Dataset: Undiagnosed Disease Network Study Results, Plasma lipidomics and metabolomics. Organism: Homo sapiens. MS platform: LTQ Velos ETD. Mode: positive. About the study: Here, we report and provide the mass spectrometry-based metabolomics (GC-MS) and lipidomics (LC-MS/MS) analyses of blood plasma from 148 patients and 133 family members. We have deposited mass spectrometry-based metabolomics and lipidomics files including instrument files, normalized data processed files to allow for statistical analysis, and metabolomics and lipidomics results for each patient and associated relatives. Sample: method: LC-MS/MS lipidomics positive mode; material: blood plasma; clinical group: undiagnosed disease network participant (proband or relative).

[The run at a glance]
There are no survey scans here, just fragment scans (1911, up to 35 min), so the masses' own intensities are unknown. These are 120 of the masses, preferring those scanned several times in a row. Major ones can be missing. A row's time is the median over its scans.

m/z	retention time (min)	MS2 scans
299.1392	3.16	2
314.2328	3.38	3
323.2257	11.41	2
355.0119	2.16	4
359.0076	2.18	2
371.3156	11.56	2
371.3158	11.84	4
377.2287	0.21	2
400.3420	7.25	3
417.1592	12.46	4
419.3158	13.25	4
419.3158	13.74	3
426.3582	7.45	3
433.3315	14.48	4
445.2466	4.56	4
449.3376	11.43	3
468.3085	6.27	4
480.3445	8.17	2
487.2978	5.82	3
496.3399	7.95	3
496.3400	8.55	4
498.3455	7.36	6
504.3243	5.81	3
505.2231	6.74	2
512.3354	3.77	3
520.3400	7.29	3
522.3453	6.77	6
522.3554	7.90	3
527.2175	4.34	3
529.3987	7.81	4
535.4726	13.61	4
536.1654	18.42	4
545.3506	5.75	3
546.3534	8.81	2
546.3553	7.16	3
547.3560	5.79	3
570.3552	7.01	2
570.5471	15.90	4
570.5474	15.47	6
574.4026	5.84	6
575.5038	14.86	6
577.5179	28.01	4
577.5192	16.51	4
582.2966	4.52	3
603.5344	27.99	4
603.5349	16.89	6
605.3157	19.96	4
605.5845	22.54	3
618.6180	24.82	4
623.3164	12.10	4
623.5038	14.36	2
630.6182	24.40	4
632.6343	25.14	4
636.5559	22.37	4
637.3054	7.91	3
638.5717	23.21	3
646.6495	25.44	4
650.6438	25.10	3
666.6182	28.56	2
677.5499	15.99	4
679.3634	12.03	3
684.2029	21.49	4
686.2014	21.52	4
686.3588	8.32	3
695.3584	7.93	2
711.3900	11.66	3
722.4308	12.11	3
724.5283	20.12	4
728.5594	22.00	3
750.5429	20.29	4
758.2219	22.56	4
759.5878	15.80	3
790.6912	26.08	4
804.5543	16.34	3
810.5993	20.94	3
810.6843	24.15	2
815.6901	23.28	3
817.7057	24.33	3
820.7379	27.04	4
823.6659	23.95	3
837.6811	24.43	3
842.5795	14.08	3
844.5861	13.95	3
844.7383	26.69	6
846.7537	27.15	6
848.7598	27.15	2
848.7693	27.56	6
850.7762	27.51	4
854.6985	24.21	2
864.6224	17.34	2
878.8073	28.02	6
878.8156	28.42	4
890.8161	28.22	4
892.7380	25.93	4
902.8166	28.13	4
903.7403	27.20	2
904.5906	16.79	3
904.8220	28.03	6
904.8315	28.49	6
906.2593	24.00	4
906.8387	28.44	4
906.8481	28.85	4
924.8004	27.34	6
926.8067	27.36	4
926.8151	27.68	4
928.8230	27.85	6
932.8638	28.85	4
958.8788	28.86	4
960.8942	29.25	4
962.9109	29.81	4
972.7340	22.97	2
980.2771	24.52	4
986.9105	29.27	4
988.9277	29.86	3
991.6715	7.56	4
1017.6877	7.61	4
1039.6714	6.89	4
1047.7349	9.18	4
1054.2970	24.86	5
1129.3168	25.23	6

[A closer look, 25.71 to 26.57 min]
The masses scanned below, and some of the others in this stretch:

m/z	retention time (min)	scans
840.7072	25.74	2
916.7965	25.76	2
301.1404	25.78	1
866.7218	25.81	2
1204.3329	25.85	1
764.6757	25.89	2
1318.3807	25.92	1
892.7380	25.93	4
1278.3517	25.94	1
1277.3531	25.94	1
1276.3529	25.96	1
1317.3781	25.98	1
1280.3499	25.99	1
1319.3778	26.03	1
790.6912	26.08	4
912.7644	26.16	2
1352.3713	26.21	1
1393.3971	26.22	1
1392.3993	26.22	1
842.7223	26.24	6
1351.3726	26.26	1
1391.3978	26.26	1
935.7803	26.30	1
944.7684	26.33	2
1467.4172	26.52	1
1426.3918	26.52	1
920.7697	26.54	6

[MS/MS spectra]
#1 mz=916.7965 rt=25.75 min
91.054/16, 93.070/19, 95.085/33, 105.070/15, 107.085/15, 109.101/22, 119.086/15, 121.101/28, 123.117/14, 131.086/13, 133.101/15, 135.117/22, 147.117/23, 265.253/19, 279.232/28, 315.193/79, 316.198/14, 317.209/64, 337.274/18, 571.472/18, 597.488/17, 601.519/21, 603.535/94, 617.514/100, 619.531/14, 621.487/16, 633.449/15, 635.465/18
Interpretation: Composition C57H106NO7+; not identified further. Class: Glycerolipids.
Annotated peaks:
  91.054 = C7H7+
  93.070 = C7H9+
  95.085 = C7H11+
  105.070 = C8H9+
  107.085 = C8H11+
  109.101 = C8H13+
  119.086 = C9H11+
  121.101 = C9H13+
  123.117 = C9H15+
  131.086 = C10H11+
  133.101 = C10H13+
  135.117 = C10H15+
  147.117 = C11H15+
  265.253 = C18H33O+
  279.232 = C18H31O2+
  337.274 = C21H37O3+
  571.472 = C37H63O4+
  601.519 = C39H69O4+
  603.535 = C39H71O4+
  617.514 = C39H69O5+
  619.531 = C39H71O5+

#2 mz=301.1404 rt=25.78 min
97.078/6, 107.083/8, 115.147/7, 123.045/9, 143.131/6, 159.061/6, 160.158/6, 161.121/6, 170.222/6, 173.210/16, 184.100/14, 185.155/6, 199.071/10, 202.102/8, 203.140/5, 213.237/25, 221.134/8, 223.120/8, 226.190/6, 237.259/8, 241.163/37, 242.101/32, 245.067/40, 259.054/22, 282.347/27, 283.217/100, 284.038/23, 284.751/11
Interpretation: Ion formula probably C16H22NaO4+. A better scan would help confirm this. Some main peaks are unassigned, so the spectrum may be mixed.

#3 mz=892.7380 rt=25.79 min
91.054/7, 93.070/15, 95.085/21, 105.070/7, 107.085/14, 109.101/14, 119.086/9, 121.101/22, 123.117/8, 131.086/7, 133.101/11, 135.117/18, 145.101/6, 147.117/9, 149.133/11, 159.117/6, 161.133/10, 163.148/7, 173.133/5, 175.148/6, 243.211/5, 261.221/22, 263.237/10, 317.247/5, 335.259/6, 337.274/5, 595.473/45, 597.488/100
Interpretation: [M+NH4]+ of TG 54:8, C57H94O6 (rule-based lipid annotation).
Annotated peaks:
  91.054 = C7H7+
  93.070 = C7H9+
  95.085 = C7H11+
  105.070 = C8H9+
  107.085 = C8H11+
  109.101 = C8H13+
  119.086 = C9H11+
  121.101 = C9H13+
  123.117 = C9H15+
  131.086 = C10H11+
  133.101 = C10H13+
  135.117 = C10H15+
  145.101 = C11H13+
  147.117 = C11H15+
  149.133 = C11H17+
  159.117 = C12H15+
  161.133 = C12H17+
  163.148 = C12H19+
  173.133 = C13H17+
  175.148 = C13H19+
  243.211 = C18H27+
  261.221 = C18H29O+
  263.237 = C18H31O+
  317.247 = C21H33O2+
  335.259 = C21H35O3+
  337.274 = C21H37O3+
  595.473 = C39H63O4+
  597.488 = C39H65O4+

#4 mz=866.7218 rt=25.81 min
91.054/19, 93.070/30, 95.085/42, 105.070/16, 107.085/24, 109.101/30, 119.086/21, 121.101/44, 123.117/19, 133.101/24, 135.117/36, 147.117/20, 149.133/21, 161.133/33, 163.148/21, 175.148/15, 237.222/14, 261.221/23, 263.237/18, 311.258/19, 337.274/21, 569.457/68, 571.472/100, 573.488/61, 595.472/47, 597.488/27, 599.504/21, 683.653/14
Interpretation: Level 3: TG 52:7 | C55H92O6 | [M+NH4]+.
Annotated peaks:
  91.054 = C7H7+
  93.070 = C7H9+
  95.085 = C7H11+
  105.070 = C8H9+
  107.085 = C8H11+
  109.101 = C8H13+
  119.086 = C9H11+
  121.101 = C9H13+
  123.117 = C9H15+
  133.101 = C10H13+
  135.117 = C10H15+
  147.117 = C11H15+
  149.133 = C11H17+
  161.133 = C12H17+
  163.148 = C12H19+
  175.148 = C13H19+
  237.222 = C16H29O+
  261.221 = C18H29O+
  263.237 = C18H31O+
  311.258 = C19H35O3+
  337.274 = C21H37O3+
  569.457 = C37H61O4+
  571.472 = C37H63O4+
  573.488 = C37H65O4+
  595.472 = C39H63O4+
  597.488 = C39H65O4+
  599.504 = C39H67O4+
  683.653 = C43H87O5+

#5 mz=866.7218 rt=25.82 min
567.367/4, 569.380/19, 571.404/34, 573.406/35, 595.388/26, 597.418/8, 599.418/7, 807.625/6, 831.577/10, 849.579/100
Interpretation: Ion formula probably C55H96NO6+. Some main peaks are unassigned, so the spectrum may be mixed.

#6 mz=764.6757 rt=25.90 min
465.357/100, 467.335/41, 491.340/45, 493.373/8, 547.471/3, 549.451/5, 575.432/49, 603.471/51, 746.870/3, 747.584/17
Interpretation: C47H90NO6+; most likely C47H86O6 as [M+NH4]+. No structure assigned. Some main peaks are unassigned, so the spectrum may be mixed.

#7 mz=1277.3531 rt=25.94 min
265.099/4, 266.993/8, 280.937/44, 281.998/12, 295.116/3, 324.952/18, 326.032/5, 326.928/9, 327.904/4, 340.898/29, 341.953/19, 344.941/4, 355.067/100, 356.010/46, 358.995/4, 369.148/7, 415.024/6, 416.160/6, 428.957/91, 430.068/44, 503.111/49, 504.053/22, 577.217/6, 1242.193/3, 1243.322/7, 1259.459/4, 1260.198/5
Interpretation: Reads as siloxane background ion. A better scan would help confirm this.

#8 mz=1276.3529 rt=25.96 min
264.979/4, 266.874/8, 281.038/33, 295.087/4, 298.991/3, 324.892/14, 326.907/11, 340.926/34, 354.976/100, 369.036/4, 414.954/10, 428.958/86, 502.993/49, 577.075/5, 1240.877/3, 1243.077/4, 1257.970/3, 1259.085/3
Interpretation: Reads as siloxane background ion. A better scan would help confirm this.

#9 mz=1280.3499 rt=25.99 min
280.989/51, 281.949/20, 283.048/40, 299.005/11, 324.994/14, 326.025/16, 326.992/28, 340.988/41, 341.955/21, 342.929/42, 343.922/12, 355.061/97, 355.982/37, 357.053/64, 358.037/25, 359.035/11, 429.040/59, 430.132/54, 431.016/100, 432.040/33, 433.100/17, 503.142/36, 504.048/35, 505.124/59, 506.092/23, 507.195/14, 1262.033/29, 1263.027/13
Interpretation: Reads as siloxane background ion. A better scan would help confirm this.

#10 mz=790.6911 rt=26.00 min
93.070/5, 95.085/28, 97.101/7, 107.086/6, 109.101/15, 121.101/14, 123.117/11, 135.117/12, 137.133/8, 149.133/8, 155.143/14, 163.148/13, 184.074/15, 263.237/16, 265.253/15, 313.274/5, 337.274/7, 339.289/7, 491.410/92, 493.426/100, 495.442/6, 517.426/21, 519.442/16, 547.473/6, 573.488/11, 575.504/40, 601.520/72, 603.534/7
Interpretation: triacylglycerol; TG 46:3; C49H88O6; [M+NH4]+.
Annotated peaks:
  93.070 = C7H9+
  95.085 = C7H11+
  97.101 = C7H13+
  107.086 = C8H11+
  109.101 = C8H13+
  121.101 = C9H13+
  123.117 = C9H15+
  135.117 = C10H15+
  137.133 = C10H17+
  149.133 = C11H17+
  155.143 = C10H19O+
  163.148 = C12H19+
  263.237 = C18H31O+
  265.253 = C18H33O+
  313.274 = C19H37O3+
  337.274 = C21H37O3+
  339.289 = C21H39O3+
  491.410 = C31H55O4+
  493.426 = C31H57O4+
  495.442 = C31H59O4+
  517.426 = C33H57O4+
  519.442 = C33H59O4+
  547.473 = C35H63O4+
  573.488 = C37H65O4+
  575.504 = C37H67O4+
  601.520 = C39H69O4+
  603.534 = C39H71O4+

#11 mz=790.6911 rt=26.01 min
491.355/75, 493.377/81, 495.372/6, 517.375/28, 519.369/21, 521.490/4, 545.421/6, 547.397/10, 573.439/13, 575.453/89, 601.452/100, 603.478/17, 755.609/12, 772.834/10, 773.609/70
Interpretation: Composition C49H92NO6+; not identified further. A better scan would help confirm this. Some main peaks are unassigned, so the spectrum may be mixed.

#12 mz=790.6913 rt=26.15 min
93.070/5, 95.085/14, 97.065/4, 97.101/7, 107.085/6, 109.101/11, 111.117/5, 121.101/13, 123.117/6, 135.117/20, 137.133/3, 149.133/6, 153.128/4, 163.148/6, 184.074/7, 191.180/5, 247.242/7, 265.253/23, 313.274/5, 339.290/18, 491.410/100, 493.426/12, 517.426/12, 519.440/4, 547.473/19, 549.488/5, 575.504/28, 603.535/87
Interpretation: triacylglycerol; TG 46:3; C49H88O6; [M+NH4]+. Only the total of carbons and double bonds is known.
Annotated peaks:
  93.070 = C7H9+
  95.085 = C7H11+
  97.101 = C7H13+
  107.085 = C8H11+
  109.101 = C8H13+
  111.117 = C8H15+
  121.101 = C9H13+
  123.117 = C9H15+
  135.117 = C10H15+
  149.133 = C11H17+
  163.148 = C12H19+
  191.180 = C14H23+
  247.242 = C18H31+
  265.253 = C18H33O+
  313.274 = C19H37O3+
  339.290 = C21H39O3+
  491.410 = C31H55O4+
  493.426 = C31H57O4+
  517.426 = C33H57O4+
  547.473 = C35H63O4+
  549.488 = C35H65O4+
  575.504 = C37H67O4+
  603.535 = C39H71O4+

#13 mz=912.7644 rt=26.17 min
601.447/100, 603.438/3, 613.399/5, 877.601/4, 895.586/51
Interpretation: Ion formula probably C57H102NO7+.
Annotated peaks:
  601.447 = C37H61O6+

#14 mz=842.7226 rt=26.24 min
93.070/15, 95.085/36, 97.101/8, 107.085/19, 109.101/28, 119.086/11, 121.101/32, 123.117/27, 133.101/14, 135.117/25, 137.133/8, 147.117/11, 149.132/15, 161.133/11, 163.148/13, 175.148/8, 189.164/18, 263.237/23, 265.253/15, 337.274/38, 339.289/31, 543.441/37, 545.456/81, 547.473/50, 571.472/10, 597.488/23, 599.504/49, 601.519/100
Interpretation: Level 3: TG 50:5 | C53H92O6 | [M+NH4]+.
Annotated peaks:
  93.070 = C7H9+
  95.085 = C7H11+
  97.101 = C7H13+
  107.085 = C8H11+
  109.101 = C8H13+
  119.086 = C9H11+
  121.101 = C9H13+
  123.117 = C9H15+
  133.101 = C10H13+
  135.117 = C10H15+
  137.133 = C10H17+
  147.117 = C11H15+
  149.132 = C11H17+
  161.133 = C12H17+
  163.148 = C12H19+
  175.148 = C13H19+
  189.164 = C14H21+
  263.237 = C18H31O+
  265.253 = C18H33O+
  337.274 = C21H37O3+
  339.289 = C21H39O3+
  543.441 = C35H59O4+
  545.456 = C35H61O4+
  547.473 = C35H63O4+
  571.472 = C37H63O4+
  597.488 = C39H65O4+
  599.504 = C39H67O4+
  601.519 = C39H69O4+

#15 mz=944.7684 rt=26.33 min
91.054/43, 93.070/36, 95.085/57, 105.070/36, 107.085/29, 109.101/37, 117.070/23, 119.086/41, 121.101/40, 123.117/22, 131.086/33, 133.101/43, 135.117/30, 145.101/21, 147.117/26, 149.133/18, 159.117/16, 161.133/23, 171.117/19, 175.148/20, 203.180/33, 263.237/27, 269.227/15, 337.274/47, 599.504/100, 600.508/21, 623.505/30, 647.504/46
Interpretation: Level 3: TG 58:10 | C61H98O6 | [M+NH4]+.
Annotated peaks:
  91.054 = C7H7+
  93.070 = C7H9+
  95.085 = C7H11+
  105.070 = C8H9+
  107.085 = C8H11+
  109.101 = C8H13+
  117.070 = C9H9+
  119.086 = C9H11+
  121.101 = C9H13+
  123.117 = C9H15+
  131.086 = C10H11+
  133.101 = C10H13+
  135.117 = C10H15+
  145.101 = C11H13+
  147.117 = C11H15+
  149.133 = C11H17+
  159.117 = C12H15+
  161.133 = C12H17+
  171.117 = C13H15+
  175.148 = C13H19+
  203.180 = C15H23+
  263.237 = C18H31O+
  269.227 = C20H29+
  337.274 = C21H37O3+
  599.504 = C39H67O4+
  623.505 = C41H67O4+
  647.504 = C43H67O4+

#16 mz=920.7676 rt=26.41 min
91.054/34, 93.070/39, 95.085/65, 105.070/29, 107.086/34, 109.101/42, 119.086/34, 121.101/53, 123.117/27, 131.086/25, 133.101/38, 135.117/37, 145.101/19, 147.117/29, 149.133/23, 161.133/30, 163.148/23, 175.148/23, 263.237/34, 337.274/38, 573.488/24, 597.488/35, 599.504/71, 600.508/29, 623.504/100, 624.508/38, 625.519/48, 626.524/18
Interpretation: Level 3: TG 56:8 | C59H98O6 | [M+NH4]+.
Annotated peaks:
  91.054 = C7H7+
  93.070 = C7H9+
  95.085 = C7H11+
  105.070 = C8H9+
  107.086 = C8H11+
  109.101 = C8H13+
  119.086 = C9H11+
  121.101 = C9H13+
  123.117 = C9H15+
  131.086 = C10H11+
  133.101 = C10H13+
  135.117 = C10H15+
  145.101 = C11H13+
  147.117 = C11H15+
  149.133 = C11H17+
  161.133 = C12H17+
  163.148 = C12H19+
  175.148 = C13H19+
  263.237 = C18H31O+
  337.274 = C21H37O3+
  573.488 = C37H65O4+
  597.488 = C39H65O4+
  599.504 = C39H67O4+
  623.504 = C41H67O4+
  625.519 = C41H69O4+

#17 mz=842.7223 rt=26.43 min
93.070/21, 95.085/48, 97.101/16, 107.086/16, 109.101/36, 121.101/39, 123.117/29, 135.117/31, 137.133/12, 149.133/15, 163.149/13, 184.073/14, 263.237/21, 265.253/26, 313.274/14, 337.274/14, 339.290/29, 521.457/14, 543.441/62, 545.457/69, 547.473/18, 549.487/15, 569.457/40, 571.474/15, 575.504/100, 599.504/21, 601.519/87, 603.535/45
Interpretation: triacylglycerol; TG 50:5; C53H92O6; [M+NH4]+.
Annotated peaks:
  93.070 = C7H9+
  95.085 = C7H11+
  97.101 = C7H13+
  107.086 = C8H11+
  109.101 = C8H13+
  121.101 = C9H13+
  123.117 = C9H15+
  135.117 = C10H15+
  137.133 = C10H17+
  149.133 = C11H17+
  163.149 = C12H19+
  263.237 = C18H31O+
  265.253 = C18H33O+
  313.274 = C19H37O3+
  337.274 = C21H37O3+
  339.290 = C21H39O3+
  521.457 = C33H61O4+
  543.441 = C35H59O4+
  545.457 = C35H61O4+
  547.473 = C35H63O4+
  549.487 = C35H65O4+
  569.457 = C37H61O4+
  571.474 = C37H63O4+
  575.504 = C37H67O4+
  599.504 = C39H67O4+
  601.519 = C39H69O4+
  603.535 = C39H71O4+

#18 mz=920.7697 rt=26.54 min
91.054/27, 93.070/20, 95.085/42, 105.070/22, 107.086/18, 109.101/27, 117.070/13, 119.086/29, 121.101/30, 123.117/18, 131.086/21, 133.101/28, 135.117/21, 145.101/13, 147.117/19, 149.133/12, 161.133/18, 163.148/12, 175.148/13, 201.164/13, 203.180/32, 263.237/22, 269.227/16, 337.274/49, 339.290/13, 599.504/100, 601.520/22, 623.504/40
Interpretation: Lipid: TG 56:8 (C59H98O6, [M+NH4]+).
Annotated peaks:
  91.054 = C7H7+
  93.070 = C7H9+
  95.085 = C7H11+
  105.070 = C8H9+
  107.086 = C8H11+
  109.101 = C8H13+
  117.070 = C9H9+
  119.086 = C9H11+
  121.101 = C9H13+
  123.117 = C9H15+
  131.086 = C10H11+
  133.101 = C10H13+
  135.117 = C10H15+
  145.101 = C11H13+
  147.117 = C11H15+
  149.133 = C11H17+
  161.133 = C12H17+
  163.148 = C12H19+
  175.148 = C13H19+
  201.164 = C15H21+
  203.180 = C15H23+
  263.237 = C18H31O+
  269.227 = C20H29+
  337.274 = C21H37O3+
  339.290 = C21H39O3+
  599.504 = C39H67O4+
  601.520 = C39H69O4+
  623.504 = C41H67O4+

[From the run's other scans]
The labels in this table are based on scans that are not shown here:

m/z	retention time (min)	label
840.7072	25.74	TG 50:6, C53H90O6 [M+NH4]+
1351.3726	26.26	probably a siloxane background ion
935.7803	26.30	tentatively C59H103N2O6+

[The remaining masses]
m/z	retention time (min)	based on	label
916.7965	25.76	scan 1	C57H106NO7+
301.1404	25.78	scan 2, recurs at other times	tentatively C16H22NaO4+ (the spectrum may be mixed) (perhaps background, or a peak's tail)
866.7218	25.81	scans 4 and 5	TG 52:7, C55H92O6 [M+NH4]+
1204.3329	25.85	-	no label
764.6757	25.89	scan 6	probably C47H86O6 [M+NH4]+ (the spectrum may be mixed)
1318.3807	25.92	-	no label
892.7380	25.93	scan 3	TG 54:8, C57H94O6 [M+NH4]+
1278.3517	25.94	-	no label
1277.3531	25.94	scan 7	probably a siloxane background ion
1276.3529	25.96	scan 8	probably a siloxane background ion
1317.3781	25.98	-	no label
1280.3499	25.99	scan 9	probably a siloxane background ion
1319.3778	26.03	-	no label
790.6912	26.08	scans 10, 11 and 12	TG 46:3, C49H88O6 [M+NH4]+
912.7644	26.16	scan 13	tentatively C57H102NO7+
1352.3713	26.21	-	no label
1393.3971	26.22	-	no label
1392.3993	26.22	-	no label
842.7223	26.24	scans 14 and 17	TG 50:5, C53H92O6 [M+NH4]+
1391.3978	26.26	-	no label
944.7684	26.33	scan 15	TG 58:10, C61H98O6 [M+NH4]+
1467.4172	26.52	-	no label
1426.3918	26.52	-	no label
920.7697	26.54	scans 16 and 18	TG 56:8, C59H98O6 [M+NH4]+